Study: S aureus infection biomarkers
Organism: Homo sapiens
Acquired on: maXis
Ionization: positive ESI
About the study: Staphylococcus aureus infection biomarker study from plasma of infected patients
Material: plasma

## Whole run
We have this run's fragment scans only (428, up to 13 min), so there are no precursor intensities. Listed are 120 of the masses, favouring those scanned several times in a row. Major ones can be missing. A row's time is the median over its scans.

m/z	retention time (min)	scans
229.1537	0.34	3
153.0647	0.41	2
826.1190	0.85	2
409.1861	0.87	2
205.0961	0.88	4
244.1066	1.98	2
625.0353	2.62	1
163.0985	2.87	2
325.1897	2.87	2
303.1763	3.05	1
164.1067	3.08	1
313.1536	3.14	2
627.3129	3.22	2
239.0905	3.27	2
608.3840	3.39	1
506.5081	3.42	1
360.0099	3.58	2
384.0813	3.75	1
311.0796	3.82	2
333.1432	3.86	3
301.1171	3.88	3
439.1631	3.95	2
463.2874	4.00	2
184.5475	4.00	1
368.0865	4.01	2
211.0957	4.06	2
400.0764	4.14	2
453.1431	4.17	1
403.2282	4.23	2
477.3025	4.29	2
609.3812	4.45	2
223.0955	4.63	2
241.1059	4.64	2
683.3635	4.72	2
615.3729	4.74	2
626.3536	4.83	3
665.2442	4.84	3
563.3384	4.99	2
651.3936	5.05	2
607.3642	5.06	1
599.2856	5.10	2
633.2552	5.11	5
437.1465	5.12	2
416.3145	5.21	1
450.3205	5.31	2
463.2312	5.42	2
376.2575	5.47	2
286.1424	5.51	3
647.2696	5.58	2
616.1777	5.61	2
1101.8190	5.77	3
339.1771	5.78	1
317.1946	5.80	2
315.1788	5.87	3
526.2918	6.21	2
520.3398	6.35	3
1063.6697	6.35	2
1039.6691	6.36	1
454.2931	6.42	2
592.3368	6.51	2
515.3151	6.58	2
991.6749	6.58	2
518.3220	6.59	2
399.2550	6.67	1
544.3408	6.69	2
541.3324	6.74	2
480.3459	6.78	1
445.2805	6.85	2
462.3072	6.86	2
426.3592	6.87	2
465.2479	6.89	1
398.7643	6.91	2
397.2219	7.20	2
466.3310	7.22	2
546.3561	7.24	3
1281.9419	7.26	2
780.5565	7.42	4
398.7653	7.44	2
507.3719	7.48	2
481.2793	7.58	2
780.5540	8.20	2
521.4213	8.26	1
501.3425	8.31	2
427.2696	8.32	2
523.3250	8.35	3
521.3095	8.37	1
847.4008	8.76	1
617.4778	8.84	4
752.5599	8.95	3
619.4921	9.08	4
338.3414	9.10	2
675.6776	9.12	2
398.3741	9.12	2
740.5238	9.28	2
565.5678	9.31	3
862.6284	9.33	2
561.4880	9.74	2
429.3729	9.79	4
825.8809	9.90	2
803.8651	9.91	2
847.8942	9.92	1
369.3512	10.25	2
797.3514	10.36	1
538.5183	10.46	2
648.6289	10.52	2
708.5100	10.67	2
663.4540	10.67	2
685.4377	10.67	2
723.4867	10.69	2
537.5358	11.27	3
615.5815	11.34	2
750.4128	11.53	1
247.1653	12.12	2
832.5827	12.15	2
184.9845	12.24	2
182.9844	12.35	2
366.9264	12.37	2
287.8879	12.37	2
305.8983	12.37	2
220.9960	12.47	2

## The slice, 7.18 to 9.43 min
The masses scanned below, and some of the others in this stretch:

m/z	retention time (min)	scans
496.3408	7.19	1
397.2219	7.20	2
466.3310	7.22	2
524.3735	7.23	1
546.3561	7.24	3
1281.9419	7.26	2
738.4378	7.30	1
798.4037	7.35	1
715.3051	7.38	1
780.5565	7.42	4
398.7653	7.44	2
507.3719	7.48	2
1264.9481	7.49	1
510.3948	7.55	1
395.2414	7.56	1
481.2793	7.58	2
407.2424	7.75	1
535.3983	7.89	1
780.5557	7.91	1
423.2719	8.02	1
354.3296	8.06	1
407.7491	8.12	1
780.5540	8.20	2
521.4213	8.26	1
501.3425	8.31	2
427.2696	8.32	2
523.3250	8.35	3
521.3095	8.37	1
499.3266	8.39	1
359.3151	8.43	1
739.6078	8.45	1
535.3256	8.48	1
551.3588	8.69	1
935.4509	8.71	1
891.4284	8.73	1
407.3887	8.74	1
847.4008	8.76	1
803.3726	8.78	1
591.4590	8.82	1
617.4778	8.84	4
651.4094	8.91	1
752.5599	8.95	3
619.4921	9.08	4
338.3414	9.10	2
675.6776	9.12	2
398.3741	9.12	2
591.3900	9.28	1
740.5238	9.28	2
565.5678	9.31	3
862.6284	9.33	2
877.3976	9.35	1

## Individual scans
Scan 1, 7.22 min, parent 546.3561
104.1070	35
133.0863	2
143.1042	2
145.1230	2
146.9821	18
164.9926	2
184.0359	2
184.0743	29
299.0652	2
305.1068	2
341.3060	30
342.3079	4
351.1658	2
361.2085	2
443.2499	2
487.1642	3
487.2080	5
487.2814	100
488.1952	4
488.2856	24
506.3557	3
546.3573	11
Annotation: Level 3: C26H54NO7P | [M+Na]+ | LPC 18:0 or isomer.
Peak formulas, by exact mass: 104.1070 C5H14NO+; 443.2499 C21H41NaO6P+; 487.2814 C23H45NaO7P+ loss of C3H9N

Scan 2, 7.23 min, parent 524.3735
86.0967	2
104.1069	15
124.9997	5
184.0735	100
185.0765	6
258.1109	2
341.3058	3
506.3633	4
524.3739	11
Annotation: Elutes with scan 1, and the two masses fit one molecule, C26H54NO7P, as [M+Na]+ there and [M+H]+ here. The ion is then C26H55NO7P+.
Peak formulas, by exact mass: 104.1069 C5H14NO+; 124.9997 C2H6O4P+; 524.3739 C26H55NO7P+ precursor

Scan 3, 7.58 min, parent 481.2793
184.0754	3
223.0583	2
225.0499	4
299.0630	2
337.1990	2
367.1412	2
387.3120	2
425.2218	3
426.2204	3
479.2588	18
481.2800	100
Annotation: Likely siloxane background ion. A better scan would help confirm this. (p = 0.92)

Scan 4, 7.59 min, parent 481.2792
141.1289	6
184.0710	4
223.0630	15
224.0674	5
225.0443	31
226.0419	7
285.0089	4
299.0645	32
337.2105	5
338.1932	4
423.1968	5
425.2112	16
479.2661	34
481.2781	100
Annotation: Likely siloxane background ion. A better scan would help confirm this. (p = 0.92)

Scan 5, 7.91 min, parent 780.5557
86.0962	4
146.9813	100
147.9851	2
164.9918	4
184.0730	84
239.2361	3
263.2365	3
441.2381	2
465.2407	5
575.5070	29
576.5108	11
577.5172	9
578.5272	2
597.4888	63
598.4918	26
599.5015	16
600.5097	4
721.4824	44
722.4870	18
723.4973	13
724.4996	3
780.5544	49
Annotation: Best ion formula, uncertain: C44H79NO8P+. (p = 0.58). Likely class: Glycerophospholipids.
Peak formulas, by exact mass: 86.0962 C5H12N+; 465.2407 C25H38O6P+; 577.5172 C37H69O4+; 599.5015 C39H67O4+; 721.4824 C41H70O8P+ loss of C3H9N; 723.4973 C41H72O8P+ loss of C3H7N; 780.5544 C44H79NO8P+ precursor

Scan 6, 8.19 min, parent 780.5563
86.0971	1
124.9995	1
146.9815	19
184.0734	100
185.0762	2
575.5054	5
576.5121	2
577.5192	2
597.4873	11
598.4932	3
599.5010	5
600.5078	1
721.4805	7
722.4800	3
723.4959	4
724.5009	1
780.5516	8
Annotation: Best ion formula, uncertain: C42H80NNaO8P+. (p = 0.62). Likely class: Glycerophospholipids.
Peak formulas, by exact mass: 146.9815 C2H5NaO4P+; 721.4805 C39H71NaO8P+ loss of C3H9N; 780.5516 C42H80NNaO8P+ precursor

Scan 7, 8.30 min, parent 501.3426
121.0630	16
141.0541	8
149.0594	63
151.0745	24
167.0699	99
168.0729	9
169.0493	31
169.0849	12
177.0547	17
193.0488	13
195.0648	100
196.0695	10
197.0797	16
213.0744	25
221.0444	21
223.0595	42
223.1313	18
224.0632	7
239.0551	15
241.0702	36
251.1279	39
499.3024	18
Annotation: Best ion formula, uncertain: C27H49O8+. This ion alone may not settle the call. (p = 0.77).
Peak formulas, by exact mass: 121.0630 C8H9O+; 141.0541 C7H9O3+; 149.0594 C9H9O2+; 151.0745 C9H11O2+; 167.0699 C9H11O3+; 169.0493 C8H9O4+; 169.0849 C9H13O3+; 177.0547 C10H9O3+; 193.0488 C10H9O4+; 195.0648 C10H11O4+; 197.0797 C10H13O4+; 213.0744 C10H13O5+; 221.0444 C11H9O5+; 223.0595 C11H11O5+; 223.1313 C13H19O3+; 239.0551 C11H11O6+; 241.0702 C11H13O6+; 251.1279 C14H19O4+

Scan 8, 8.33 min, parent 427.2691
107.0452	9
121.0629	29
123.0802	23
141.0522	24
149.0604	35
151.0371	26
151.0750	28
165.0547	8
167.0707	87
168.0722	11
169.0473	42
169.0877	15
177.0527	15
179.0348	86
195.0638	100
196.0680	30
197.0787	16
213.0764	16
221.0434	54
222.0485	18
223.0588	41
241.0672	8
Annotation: Best ion formula, uncertain: C23H39O7+. (p = 0.69).
Peak formulas, by exact mass: 121.0629 C8H9O+; 123.0802 C8H11O+; 141.0522 C7H9O3+; 149.0604 C9H9O2+; 151.0371 C8H7O3+; 151.0750 C9H11O2+; 165.0547 C9H9O3+; 167.0707 C9H11O3+; 169.0473 C8H9O4+; 177.0527 C10H9O3+; 179.0348 C9H7O4+; 195.0638 C10H11O4+; 197.0787 C10H13O4+; 213.0764 C10H13O5+; 221.0434 C11H9O5+; 223.0588 C11H11O5+; 241.0672 C11H13O6+

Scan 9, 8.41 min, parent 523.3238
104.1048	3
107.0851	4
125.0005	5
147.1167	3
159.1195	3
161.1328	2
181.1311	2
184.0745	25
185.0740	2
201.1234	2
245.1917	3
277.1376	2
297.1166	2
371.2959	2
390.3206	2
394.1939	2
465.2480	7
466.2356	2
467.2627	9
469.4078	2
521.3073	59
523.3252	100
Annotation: Precursor loses C4H8 to 467.2627. Small ions: 104.1048 C5H14NO+. No confident formula. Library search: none.

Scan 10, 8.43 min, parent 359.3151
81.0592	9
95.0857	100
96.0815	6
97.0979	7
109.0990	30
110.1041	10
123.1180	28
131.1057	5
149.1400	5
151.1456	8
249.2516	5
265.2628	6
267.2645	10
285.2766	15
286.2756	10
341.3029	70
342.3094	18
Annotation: Probably MG 18:0, C21H42O4, as [M+H]+. (p = 0.86).
Peak formulas, by exact mass: 95.0857 C7H11+; 109.0990 C8H13+; 123.1180 C9H15+; 131.1057 C7H15O2+; 151.1456 C11H19+; 267.2645 C18H35O+ loss of C3H8O3; 285.2766 C18H37O2+ loss of C3H6O2; 341.3029 C21H41O3+ loss of H2O

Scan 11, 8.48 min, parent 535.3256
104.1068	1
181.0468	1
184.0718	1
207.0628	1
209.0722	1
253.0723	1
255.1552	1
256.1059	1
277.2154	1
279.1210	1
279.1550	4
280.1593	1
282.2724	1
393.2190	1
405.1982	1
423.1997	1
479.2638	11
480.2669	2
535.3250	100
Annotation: Best ion formula, uncertain: C28H48NaO8+. This ion alone may not settle the call. (p = 0.70).
Peak formulas, by exact mass: 253.0723 C12H13O6+; 393.2190 C20H34NaO6+; 423.1997 C20H32NaO8+; 479.2638 C24H40NaO8+ loss of C4H8; 535.3250 C28H48NaO8+ precursor

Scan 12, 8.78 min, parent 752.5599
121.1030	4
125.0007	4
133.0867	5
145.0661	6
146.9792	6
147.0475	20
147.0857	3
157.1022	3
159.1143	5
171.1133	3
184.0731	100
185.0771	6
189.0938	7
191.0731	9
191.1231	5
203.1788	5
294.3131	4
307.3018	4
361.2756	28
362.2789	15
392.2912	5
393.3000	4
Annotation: Likely formula C43H78NO7P ([M+H]+, ion C43H79NO7P+). (p = 0.76). Likely class: Glycerophospholipids.
Peak formulas, by exact mass: 145.0661 C10H9O+; 159.1143 C12H15+; 203.1788 C15H23+; 294.3131 C20H40N+

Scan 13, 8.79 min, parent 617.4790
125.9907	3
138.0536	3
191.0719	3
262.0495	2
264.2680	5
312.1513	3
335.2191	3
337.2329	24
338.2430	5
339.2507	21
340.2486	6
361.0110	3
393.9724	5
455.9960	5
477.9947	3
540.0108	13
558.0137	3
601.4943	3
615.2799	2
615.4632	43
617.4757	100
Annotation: Likely formula C36H66O6 ([M+Na]+, ion C36H66NaO6+).

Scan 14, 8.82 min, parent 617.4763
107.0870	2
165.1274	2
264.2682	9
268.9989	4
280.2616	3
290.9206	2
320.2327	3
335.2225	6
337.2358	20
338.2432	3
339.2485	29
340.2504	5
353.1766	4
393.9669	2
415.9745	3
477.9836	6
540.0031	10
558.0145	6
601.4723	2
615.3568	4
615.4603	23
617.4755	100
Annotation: Best ion formula, uncertain: C36H66NaO6+.

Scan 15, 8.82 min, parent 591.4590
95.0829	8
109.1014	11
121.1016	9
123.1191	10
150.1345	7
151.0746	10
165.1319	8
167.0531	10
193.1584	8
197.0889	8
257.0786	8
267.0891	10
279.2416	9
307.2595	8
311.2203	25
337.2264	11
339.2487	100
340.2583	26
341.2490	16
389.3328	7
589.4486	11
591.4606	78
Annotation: Small ions: 121.1016 C9H13+, 109.1014 C8H13+. No confident formula. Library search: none.

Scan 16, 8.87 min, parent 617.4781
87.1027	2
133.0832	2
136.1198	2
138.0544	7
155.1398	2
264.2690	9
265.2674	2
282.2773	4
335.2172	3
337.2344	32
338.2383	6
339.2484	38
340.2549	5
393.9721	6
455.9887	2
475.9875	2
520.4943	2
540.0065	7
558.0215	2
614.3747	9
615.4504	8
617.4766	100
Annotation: Likely formula C36H66O6 ([M+Na]+, ion C36H66NaO6+). A better scan would help confirm this. (p = 0.78)

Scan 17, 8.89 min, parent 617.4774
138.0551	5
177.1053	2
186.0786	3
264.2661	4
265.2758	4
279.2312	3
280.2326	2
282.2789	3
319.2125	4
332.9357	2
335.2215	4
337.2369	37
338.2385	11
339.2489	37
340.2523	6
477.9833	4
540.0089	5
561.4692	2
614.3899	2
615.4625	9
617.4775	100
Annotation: Likely formula C36H66O6 ([M+Na]+, ion C36H66NaO6+). (p = 0.80).
Peak formulas, by exact mass: 319.2125 C16H31O6+; 617.4775 C36H66NaO6+ precursor

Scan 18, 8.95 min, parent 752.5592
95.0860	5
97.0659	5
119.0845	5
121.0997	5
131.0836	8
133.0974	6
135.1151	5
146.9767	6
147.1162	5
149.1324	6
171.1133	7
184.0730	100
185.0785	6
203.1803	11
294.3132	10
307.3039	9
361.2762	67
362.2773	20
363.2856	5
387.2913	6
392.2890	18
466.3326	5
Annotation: Likely formula C43H78NO7P ([M+H]+, ion C43H79NO7P+). (p = 0.95). Likely class: Glycerophospholipids.
Peak formulas, by exact mass: 95.0860 C7H11+; 97.0659 C6H9O+; 119.0845 C9H11+; 121.0997 C9H13+; 131.0836 C10H11+; 135.1151 C10H15+; 147.1162 C11H15+; 149.1324 C11H17+; 203.1803 C15H23+; 294.3132 C20H40N+; 363.2856 C23H39O3+; 466.3326 C23H49NO6P+

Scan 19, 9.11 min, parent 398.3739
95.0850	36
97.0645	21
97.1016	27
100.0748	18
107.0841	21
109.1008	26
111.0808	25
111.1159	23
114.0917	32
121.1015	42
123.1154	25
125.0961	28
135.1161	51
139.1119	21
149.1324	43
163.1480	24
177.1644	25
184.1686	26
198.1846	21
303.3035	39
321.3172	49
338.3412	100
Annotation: Small ions: 163.1480 C12H19+, 149.1324 C11H17+, 121.1015 C9H13+, 111.1159 C8H15+, 97.1016 C7H13+. Candidate ion formulas, none certain: C23H48N3O2+, score 0.34. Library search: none.

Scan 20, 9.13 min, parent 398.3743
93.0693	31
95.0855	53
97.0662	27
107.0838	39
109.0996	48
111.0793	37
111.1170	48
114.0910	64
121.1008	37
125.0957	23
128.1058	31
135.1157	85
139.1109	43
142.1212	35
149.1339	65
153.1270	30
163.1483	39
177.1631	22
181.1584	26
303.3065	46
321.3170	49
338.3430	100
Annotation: Small ions: 163.1483 C12H19+, 111.1170 C8H15+, 97.0662 C6H9O+. No confident formula. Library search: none.

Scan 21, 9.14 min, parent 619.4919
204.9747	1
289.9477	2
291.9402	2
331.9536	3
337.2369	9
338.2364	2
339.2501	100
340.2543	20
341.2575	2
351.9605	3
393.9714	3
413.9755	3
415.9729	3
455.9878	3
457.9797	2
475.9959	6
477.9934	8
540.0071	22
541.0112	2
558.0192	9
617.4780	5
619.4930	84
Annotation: Likely formula C36H68O6 ([M+Na]+, ion C36H68NaO6+). This ion alone may not settle the call. (p = 0.72)

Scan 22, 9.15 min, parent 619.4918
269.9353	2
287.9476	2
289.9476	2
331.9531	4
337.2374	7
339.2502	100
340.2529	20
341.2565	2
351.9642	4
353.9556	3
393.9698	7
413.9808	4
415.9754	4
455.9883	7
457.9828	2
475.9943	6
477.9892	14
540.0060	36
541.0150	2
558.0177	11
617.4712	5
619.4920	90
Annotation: Likely formula C36H68O6 ([M+Na]+, ion C36H68NaO6+). This ion alone may not settle the call. (p = 0.77)

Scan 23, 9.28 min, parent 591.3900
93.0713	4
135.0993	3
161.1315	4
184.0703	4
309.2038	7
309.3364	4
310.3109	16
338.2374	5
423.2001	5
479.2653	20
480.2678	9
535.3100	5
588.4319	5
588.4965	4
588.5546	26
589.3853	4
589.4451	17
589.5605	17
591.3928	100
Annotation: Small ions: 135.0993 C6H15O3+, 93.0713 C7H9+. No confident formula. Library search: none.

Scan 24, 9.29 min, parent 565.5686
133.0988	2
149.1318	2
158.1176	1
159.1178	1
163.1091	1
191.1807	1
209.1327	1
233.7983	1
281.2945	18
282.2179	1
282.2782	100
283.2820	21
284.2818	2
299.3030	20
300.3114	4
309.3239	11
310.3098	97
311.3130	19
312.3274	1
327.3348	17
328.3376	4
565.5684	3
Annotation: [M+H]+ of C36H72N2O2; probably N-[2-(hexadecanoylamino)ethyl]octadecanamide, CCCCCCCCCCCCCCCCCC(=O)NCCNC(=O)CCCCCCCCCCCCCCC or a near isomer. (p = 0.73). Likely class: Fatty Acyls.
Peak formulas, by exact mass: 281.2945 C18H37N2+; 282.2782 C18H36NO+; 299.3030 C18H39N2O+; 309.3239 C20H41N2+; 310.3098 C20H40NO+; 327.3348 C20H43N2O+; 565.5684 C36H73N2O2+ precursor

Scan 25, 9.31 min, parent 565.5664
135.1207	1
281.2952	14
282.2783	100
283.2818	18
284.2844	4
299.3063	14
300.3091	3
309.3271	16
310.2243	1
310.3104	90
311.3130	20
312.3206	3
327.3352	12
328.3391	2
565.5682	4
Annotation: [M+H]+ of C36H72N2O2; probably N-[2-(hexadecanoylamino)ethyl]octadecanamide, CCCCCCCCCCCCCCCCCC(=O)NCCNC(=O)CCCCCCCCCCCCCCC or a near isomer. (p = 0.73).
Peak formulas, by exact mass: 281.2952 C18H37N2+; 282.2783 C18H36NO+; 299.3063 C18H39N2O+; 309.3271 C20H41N2+; 310.3104 C20H40NO+; 327.3352 C20H43N2O+; 565.5682 C36H73N2O2+ precursor

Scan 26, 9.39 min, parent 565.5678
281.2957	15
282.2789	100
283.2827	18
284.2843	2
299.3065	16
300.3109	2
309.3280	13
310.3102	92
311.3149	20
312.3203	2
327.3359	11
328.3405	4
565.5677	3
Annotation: [M+H]+ of C36H72N2O2; probably N-[2-(hexadecanoylamino)ethyl]octadecanamide, CCCCCCCCCCCCCCCCCC(=O)NCCNC(=O)CCCCCCCCCCCCCCC or a near isomer. (p = 0.73).
Peak formulas, by exact mass: 281.2957 C18H37N2+; 282.2789 C18H36NO+; 299.3065 C18H39N2O+; 309.3280 C20H41N2+; 310.3102 C20H40NO+; 327.3359 C20H43N2O+; 565.5677 C36H73N2O2+ precursor

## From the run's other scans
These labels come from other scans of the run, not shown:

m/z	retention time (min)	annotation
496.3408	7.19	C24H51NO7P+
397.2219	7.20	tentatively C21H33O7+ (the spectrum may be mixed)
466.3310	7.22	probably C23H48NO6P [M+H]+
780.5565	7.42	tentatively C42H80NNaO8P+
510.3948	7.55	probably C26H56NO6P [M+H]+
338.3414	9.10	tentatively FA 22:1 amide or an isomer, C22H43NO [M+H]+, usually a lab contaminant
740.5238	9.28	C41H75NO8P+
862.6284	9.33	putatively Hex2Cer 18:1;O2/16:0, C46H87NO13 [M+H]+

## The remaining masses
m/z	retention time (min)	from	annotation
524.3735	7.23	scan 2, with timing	probably [M+H]+ of the molecule that gives 546.3561 (tentatively LPC 18:0 or an isomer)
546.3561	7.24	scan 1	tentatively LPC 18:0 or an isomer, C26H54NO7P [M+Na]+
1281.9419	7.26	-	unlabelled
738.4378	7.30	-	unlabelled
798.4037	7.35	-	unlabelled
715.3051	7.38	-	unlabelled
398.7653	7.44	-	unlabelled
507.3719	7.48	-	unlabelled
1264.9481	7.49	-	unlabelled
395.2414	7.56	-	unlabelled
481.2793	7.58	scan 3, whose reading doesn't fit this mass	unlabelled
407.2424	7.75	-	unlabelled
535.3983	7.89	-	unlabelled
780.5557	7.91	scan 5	tentatively C44H79NO8P+
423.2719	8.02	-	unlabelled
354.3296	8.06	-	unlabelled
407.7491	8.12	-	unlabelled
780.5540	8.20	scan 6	tentatively C42H80NNaO8P+
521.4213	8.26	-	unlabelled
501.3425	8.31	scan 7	tentatively C27H49O8+
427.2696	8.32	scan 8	tentatively C23H39O7+
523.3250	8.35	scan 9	unlabelled
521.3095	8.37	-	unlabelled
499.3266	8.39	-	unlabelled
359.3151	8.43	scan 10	likely MG 18:0, C21H42O4 [M+H]+
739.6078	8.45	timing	probably [2M+Na]+ of the molecule that gives 359.3151 (likely MG 18:0)
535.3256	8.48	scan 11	tentatively C28H48NaO8+
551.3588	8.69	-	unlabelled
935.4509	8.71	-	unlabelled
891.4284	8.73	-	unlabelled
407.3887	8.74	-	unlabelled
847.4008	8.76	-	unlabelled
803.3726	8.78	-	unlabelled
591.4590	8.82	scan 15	unlabelled
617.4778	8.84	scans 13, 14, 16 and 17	probably C36H66O6 [M+Na]+
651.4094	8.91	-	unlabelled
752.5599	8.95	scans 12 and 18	probably C43H78NO7P [M+H]+
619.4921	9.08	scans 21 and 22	probably C36H68O6 [M+Na]+
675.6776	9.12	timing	probably [2M+H]+ of the molecule that gives 338.3414 (tentatively FA 22:1 amide or an isomer), usually a lab contaminant
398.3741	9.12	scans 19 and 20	unlabelled
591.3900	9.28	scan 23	unlabelled
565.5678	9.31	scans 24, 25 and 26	likely N-[2-(hexadecanoylamino)ethyl]octadecanamide or an isomer, C36H72N2O2 [M+H]+, usually a lab contaminant
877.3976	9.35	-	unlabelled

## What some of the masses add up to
- At 7.24 min, 2 masses probably come from one molecule, tentatively LPC 18:0 or an isomer (C26H54NO7P): 546.3561 [M+Na]+ and 524.3735 [M+H]+.
- At 8.43 min, 2 masses probably come from one molecule, likely MG 18:0 (C21H42O4): 359.3151 [M+H]+ and 739.6078 [2M+Na]+.
- At 9.10 min, 2 masses probably come from one molecule, tentatively FA 22:1 amide or an isomer (C22H43NO), usually a lab contaminant: 338.3414 [M+H]+ and 675.6776 [2M+H]+.